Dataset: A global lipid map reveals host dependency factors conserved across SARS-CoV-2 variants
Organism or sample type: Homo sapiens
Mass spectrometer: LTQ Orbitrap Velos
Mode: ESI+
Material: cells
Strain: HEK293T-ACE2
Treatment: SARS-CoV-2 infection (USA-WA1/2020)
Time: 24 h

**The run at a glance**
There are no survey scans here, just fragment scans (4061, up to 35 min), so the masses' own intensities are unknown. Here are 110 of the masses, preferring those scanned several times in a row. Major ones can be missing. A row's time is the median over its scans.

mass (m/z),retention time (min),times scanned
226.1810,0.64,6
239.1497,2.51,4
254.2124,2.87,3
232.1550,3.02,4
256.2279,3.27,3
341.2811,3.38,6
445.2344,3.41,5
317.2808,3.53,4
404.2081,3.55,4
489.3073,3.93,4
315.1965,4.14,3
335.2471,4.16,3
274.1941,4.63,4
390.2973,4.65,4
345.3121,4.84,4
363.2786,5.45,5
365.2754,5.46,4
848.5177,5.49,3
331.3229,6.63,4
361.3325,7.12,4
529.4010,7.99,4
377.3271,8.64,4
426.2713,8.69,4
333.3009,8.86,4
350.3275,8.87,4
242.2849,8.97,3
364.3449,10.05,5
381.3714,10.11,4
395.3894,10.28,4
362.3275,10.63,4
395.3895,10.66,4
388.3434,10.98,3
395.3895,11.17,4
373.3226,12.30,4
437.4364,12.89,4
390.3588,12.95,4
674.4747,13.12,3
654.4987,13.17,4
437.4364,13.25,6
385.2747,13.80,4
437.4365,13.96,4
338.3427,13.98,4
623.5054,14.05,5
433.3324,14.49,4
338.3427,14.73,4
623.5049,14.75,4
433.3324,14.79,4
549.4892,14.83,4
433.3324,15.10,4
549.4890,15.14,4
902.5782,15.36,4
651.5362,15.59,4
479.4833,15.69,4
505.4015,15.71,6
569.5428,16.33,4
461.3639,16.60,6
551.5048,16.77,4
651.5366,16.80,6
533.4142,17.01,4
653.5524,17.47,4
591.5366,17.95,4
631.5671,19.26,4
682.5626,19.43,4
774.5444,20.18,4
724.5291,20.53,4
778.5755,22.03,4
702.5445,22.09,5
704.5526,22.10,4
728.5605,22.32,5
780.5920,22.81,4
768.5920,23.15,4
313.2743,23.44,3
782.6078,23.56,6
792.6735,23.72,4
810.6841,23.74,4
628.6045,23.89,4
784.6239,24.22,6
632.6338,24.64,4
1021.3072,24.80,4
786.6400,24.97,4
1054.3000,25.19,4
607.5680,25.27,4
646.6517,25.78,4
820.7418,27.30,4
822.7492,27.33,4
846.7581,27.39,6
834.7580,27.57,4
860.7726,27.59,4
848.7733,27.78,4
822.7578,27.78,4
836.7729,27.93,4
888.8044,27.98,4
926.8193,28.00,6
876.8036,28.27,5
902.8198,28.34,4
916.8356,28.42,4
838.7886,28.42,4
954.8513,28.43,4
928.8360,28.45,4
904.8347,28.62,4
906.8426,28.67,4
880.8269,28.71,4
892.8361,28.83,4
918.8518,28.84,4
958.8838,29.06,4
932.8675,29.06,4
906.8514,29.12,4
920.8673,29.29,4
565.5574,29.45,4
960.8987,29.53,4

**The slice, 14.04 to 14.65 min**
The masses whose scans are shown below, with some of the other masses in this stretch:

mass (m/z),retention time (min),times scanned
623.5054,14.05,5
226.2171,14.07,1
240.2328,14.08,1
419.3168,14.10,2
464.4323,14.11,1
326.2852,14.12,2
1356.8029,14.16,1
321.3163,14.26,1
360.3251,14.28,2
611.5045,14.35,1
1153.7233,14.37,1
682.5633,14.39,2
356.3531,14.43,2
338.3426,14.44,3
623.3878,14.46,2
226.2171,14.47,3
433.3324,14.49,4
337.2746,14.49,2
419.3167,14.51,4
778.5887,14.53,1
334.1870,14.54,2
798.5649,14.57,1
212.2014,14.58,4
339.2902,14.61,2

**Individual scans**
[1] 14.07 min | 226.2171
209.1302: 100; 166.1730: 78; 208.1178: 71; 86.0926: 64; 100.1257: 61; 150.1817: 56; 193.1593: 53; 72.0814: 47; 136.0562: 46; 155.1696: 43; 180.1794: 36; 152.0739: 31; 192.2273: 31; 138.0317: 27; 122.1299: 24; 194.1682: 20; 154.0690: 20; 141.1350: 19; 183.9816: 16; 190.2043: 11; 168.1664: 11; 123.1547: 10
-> Ion formula probably C14H28NO+. Much of the strong signal is not assigned to this ion.

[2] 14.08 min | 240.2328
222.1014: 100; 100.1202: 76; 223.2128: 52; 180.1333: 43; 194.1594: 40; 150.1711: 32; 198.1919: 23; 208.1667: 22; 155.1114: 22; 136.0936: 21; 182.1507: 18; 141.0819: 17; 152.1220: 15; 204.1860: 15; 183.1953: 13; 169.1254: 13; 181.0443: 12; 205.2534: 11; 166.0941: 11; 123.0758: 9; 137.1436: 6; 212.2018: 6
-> Ion formula probably C15H30NO+. Much of the strong signal is not assigned to this ion.

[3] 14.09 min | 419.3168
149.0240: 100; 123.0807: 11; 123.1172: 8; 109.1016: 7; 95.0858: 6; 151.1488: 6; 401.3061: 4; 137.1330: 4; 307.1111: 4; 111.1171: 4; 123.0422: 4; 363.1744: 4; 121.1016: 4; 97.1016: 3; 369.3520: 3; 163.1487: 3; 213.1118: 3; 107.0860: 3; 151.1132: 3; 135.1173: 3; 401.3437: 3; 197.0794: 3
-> Composition C26H43O4+; not identified further. (p = 0.99). Likely class: Benzene and substituted derivatives.
Peaks: m/z 95.0858 C7H11+; m/z 109.1016 C8H13+; m/z 111.1171 C8H15+; m/z 123.0807 C8H11O+; m/z 123.1172 C9H15+; m/z 137.1330 C10H17+; m/z 149.0240 C8H5O3+; m/z 151.1488 C11H19+; m/z 401.3061 C26H41O3+

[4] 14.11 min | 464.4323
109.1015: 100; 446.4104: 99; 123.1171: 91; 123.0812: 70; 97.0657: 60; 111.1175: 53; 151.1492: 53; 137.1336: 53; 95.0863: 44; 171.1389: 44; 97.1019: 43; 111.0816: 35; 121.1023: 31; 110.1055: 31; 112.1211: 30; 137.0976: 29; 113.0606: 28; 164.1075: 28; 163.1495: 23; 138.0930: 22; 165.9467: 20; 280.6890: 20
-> Low-mass fragments fit 171.1389 C10H19O2+, 164.1075 C10H14NO+, 163.1495 C12H19+, 151.1492 C11H19+, 137.1336 C10H17+, 123.1171 C9H15+, 123.0812 C8H11O+, 121.1023 C9H13+, 113.0606 C6H9O2+, 111.1175 C8H15+, 111.0816 C7H11O+, 109.1015 C8H13+, 97.1019 C7H13+, 97.0657 C6H9O+, 95.0863 C7H11+.

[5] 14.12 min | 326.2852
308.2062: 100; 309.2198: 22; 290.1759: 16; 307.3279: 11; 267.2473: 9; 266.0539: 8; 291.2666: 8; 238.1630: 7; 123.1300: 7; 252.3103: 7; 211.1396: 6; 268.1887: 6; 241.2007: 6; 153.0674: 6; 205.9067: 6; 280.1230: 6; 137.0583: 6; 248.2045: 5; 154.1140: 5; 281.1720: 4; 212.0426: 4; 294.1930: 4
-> Ion formula probably C23H36N+. A better scan would help confirm this. Much of the strong signal is not assigned to this ion.

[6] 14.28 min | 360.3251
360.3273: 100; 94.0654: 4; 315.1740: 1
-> Lipid FA 22:1 amide (C22H43NO, [M+Na]+); chains and positions are not fixed. This ion alone may not settle the call. (p = 0.93).
Peaks: m/z 94.0654 C6H8N+; m/z 360.3273 precursor

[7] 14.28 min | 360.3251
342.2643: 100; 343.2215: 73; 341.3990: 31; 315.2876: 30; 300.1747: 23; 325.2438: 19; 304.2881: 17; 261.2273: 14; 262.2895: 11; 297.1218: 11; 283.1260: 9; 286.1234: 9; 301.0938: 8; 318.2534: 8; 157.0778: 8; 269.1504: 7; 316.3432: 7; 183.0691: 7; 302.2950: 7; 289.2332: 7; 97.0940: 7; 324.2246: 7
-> Composition C22H43NNaO+; not identified further. This ion alone may not settle the call. Much of the strong signal is not assigned to this ion.

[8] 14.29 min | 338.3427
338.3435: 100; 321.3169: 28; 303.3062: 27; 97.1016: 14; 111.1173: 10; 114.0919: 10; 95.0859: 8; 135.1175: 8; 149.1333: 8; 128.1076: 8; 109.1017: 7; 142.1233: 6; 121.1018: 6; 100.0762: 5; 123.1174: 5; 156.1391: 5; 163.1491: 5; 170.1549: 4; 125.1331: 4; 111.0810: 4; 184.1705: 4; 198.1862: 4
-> FA 22:1 amide, C22H43NO, [M+H]+ (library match).
Peaks: m/z 97.1016 C7H13+; m/z 109.1017 C8H13+; m/z 111.1173 C8H15+; m/z 114.0919 C6H12NO+; m/z 121.1018 C9H13+; m/z 123.1174 C9H15+; m/z 125.1331 C9H17+; m/z 128.1076 C7H14NO+; m/z 135.1175 C10H15+; m/z 142.1233 C8H16NO+; m/z 149.1333 C11H17+; m/z 156.1391 C9H18NO+; m/z 163.1491 C12H19+; m/z 170.1549 C10H20NO+; m/z 184.1705 C11H22NO+; m/z 198.1862 C12H24NO+; m/z 303.3062 C22H39+; m/z 321.3169 C22H41O+; m/z 338.3435 precursor

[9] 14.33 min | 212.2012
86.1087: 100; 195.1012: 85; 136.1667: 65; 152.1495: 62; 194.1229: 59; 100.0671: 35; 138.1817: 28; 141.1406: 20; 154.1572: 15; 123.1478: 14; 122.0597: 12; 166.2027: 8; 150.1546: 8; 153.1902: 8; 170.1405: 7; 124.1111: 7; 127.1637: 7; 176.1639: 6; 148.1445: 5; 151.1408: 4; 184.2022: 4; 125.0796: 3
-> Ion formula probably C13H26NO+. Much of the strong signal is not assigned to this ion.

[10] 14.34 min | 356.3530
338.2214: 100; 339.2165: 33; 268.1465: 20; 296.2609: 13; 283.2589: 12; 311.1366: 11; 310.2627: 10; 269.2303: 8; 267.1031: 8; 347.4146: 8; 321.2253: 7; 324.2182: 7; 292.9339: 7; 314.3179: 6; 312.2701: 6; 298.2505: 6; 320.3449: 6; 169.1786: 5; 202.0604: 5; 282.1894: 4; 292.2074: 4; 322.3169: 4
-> Ion formula probably C22H46NO2+. Much of the strong signal is not assigned to this ion.

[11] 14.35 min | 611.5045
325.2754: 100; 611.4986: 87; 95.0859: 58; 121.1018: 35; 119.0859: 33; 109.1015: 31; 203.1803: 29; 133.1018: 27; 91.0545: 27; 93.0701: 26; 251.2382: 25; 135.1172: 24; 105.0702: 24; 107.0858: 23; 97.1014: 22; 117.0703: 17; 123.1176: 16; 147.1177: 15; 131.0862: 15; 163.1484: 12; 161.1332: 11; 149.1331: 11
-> Tentative formulas, best first: C40H67O4+, score 0.84. Top candidate: [M+H]+ of C40H66O4. Assuming C40H67O4+: assigned ions: 325.2754 C20H37O3+, 251.2382 C17H31O+, 203.1803 C15H23+, 163.1484 C12H19+, 161.1332 C12H17+, 149.1331 C11H17+, 147.1177 C11H15+, 135.1172 C10H15+, 133.1018 C10H13+, 131.0862 C10H11+, 123.1176 C9H15+, 121.1018 C9H13+, 119.0859 C9H11+, 117.0703 C9H9+, 109.1015 C8H13+, 107.0858 C8H11+, 105.0702 C8H9+, 97.1014 C7H13+, 95.0859 C7H11+, 93.0701 C7H9+, 91.0545 C7H7+.

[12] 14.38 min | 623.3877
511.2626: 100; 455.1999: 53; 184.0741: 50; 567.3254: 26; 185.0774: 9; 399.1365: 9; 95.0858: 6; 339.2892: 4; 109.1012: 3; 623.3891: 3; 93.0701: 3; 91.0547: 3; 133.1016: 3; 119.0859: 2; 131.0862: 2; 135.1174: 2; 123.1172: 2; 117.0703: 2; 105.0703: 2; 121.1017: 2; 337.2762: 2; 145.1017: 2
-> Mass differences fit C4H8 to 567.3254. Low-mass fragments fit 95.0858 C7H11+.

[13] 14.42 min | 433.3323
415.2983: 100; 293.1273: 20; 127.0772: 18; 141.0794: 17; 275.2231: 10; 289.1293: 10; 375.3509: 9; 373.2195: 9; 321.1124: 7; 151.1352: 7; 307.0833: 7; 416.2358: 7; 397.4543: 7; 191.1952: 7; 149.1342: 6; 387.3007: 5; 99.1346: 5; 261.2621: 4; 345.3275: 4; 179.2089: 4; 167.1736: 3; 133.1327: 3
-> Ion formula probably C27H45O4+. Much of the strong signal is not assigned to this ion.

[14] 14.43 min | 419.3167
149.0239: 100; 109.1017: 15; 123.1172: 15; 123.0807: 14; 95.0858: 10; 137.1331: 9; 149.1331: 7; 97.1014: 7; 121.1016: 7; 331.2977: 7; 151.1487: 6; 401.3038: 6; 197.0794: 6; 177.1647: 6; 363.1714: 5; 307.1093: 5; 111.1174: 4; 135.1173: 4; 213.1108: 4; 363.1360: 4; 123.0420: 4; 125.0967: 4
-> Composition C26H43O4+; not identified further. (p = 0.91).
Peaks: m/z 95.0858 C7H11+; m/z 97.1014 C7H13+; m/z 109.1017 C8H13+; m/z 111.1174 C8H15+; m/z 121.1016 C9H13+; m/z 123.0807 C8H11O+; m/z 123.1172 C9H15+; m/z 135.1173 C10H15+; m/z 137.1331 C10H17+; m/z 149.0239 C8H5O3+; m/z 149.1331 C11H17+; m/z 151.1487 C11H19+; m/z 177.1647 C13H21+

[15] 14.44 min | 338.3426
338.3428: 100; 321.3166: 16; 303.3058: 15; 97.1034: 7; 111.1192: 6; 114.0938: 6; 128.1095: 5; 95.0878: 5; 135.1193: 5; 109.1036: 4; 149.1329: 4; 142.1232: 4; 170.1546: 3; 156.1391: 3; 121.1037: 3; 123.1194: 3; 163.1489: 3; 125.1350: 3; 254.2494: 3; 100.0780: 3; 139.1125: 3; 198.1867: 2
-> Lipid FA 22:1 amide (C22H43NO, [M+H]+); chains and positions are not fixed. A better scan would help confirm this. (p = 0.91).
Peaks: m/z 139.1125 C9H15O+; m/z 142.1232 C8H16NO+; m/z 149.1329 C11H17+; m/z 156.1391 C9H18NO+; m/z 163.1489 C12H19+; m/z 170.1546 C10H20NO+; m/z 198.1867 C12H24NO+; m/z 254.2494 C16H32NO+; m/z 303.3058 C22H39+; m/z 321.3166 C22H41O+; m/z 338.3428 precursor

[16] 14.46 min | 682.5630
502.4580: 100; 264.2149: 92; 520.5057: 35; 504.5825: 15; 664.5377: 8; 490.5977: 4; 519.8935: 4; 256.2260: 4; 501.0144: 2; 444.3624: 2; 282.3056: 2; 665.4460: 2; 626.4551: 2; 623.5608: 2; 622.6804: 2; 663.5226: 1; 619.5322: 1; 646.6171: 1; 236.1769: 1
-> Composition C40H76NO7+; not identified further. A better scan would help confirm this.

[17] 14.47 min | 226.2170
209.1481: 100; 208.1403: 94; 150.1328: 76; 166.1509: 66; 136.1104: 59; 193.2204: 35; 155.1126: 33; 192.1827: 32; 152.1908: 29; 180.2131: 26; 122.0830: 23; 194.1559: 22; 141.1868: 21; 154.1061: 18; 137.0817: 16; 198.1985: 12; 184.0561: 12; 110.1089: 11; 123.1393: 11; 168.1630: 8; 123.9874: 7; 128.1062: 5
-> Ion formula probably C14H28NO+. A better scan would help confirm this. Much of the strong signal is not assigned to this ion.

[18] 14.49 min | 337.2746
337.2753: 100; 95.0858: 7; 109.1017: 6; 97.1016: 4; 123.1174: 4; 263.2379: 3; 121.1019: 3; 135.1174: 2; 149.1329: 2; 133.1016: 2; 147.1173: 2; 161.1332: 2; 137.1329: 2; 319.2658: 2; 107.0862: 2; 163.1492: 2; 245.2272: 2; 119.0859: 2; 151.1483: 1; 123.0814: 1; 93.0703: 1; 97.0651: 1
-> A weak lead: MG 18:2, C21H38O4, [M+H-H2O]+. (p = 0.65).
Peaks: m/z 93.0703 C7H9+; m/z 95.0858 C7H11+; m/z 97.0651 C6H9O+; m/z 97.1016 C7H13+; m/z 107.0862 C8H11+; m/z 109.1017 C8H13+; m/z 119.0859 C9H11+; m/z 121.1019 C9H13+; m/z 123.0814 C8H11O+; m/z 123.1174 C9H15+; m/z 133.1016 C10H13+; m/z 135.1174 C10H15+; m/z 137.1329 C10H17+; m/z 147.1173 C11H15+; m/z 149.1329 C11H17+; m/z 151.1483 C11H19+; m/z 161.1332 C12H17+; m/z 163.1492 C12H19+; m/z 245.2272 C18H29+; m/z 263.2379 C18H31O+; m/z 319.2658 C21H35O2+; m/z 337.2753 precursor

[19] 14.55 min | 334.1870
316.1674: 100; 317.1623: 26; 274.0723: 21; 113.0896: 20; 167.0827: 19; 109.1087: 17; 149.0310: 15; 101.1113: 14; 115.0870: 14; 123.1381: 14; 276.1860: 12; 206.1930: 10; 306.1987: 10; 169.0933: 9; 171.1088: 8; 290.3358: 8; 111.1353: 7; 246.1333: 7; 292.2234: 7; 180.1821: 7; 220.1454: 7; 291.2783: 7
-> Low-mass fragments fit 167.0827 C8H11N2O2+, 115.0870 C5H11N2O+.

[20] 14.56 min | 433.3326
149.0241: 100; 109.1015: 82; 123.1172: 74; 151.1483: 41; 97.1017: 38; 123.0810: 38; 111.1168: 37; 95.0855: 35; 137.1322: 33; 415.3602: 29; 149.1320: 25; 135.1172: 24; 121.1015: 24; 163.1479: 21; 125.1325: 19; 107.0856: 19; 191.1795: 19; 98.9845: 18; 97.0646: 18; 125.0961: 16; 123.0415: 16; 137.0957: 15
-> Composition C27H45O4+; not identified further. (p = 0.90).
Peaks: m/z 95.0855 C7H11+; m/z 97.0646 C6H9O+; m/z 97.1017 C7H13+; m/z 107.0856 C8H11+; m/z 109.1015 C8H13+; m/z 111.1168 C8H15+; m/z 121.1015 C9H13+; m/z 123.0810 C8H11O+; m/z 123.1172 C9H15+; m/z 125.0961 C8H13O+; m/z 125.1325 C9H17+; m/z 135.1172 C10H15+; m/z 137.0957 C9H13O+; m/z 137.1322 C10H17+; m/z 149.0241 C8H5O3+; m/z 151.1483 C11H19+; m/z 163.1479 C12H19+; m/z 191.1795 C14H23+

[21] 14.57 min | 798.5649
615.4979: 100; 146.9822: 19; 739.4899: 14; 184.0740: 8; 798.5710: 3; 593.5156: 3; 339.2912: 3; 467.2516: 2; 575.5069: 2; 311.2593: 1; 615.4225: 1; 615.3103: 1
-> Likely formula C42H82NO9P ([M+Na]+, ion C42H82NNaO9P+). (p = 0.76).
Peaks: m/z 146.9822 C2H5NaO4P+; m/z 615.4979 C37H68NaO5+; m/z 739.4899 C39H73NaO9P+; m/z 798.5710 precursor

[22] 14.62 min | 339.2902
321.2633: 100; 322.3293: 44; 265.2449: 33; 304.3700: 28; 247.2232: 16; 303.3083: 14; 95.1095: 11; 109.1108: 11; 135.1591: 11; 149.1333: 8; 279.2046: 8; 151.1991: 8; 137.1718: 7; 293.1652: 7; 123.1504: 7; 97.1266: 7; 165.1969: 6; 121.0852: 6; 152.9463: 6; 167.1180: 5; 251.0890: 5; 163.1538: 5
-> Ion formula probably C21H39O3+. Much of the strong signal is not assigned to this ion.

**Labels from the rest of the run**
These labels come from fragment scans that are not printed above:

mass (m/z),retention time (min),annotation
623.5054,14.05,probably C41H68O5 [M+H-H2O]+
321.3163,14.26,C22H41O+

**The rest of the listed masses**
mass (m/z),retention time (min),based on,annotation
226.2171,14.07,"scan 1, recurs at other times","tentatively C14H28NO+ (the spectrum may be mixed) (perhaps background, or a peak's tail)"
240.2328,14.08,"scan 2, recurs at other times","tentatively C15H30NO+ (the spectrum may be mixed) (perhaps background, or a peak's tail)"
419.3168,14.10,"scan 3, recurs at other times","C26H43O4+ (perhaps background, or a peak's tail)"
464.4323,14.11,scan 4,not assigned
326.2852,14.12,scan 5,tentatively C23H36N+ (the spectrum may be mixed)
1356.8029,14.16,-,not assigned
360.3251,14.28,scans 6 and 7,"likely FA 22:1 amide, C22H43NO [M+Na]+, usually a lab contaminant"
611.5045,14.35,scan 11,not assigned
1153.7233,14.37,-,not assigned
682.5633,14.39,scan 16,probably C40H76NO7+
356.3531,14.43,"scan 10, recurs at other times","tentatively C22H46NO2+ (the spectrum may be mixed) (perhaps background, or a peak's tail)"
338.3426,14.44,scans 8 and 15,"putatively FA 22:1 amide, C22H43NO [M+H]+, usually a lab contaminant"
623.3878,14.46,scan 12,not assigned
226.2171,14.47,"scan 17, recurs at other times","tentatively C14H28NO+ (the spectrum may be mixed) (perhaps background, or a peak's tail)"
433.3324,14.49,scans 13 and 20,tentatively C27H45O4+ (the spectrum may be mixed)
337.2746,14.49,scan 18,"tentatively MG 18:2, C21H38O4 [M+H-H2O]+"
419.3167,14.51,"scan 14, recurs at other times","C26H43O4+ (perhaps background, or a peak's tail)"
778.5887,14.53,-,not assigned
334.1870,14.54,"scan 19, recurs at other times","not assigned (perhaps background, or a peak's tail)"
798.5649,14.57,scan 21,probably C42H82NO9P [M+Na]+
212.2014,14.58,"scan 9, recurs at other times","tentatively C13H26NO+ (the spectrum may be mixed) (perhaps background, or a peak's tail)"
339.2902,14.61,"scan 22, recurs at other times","tentatively C21H39O3+ (the spectrum may be mixed) (perhaps background, or a peak's tail)"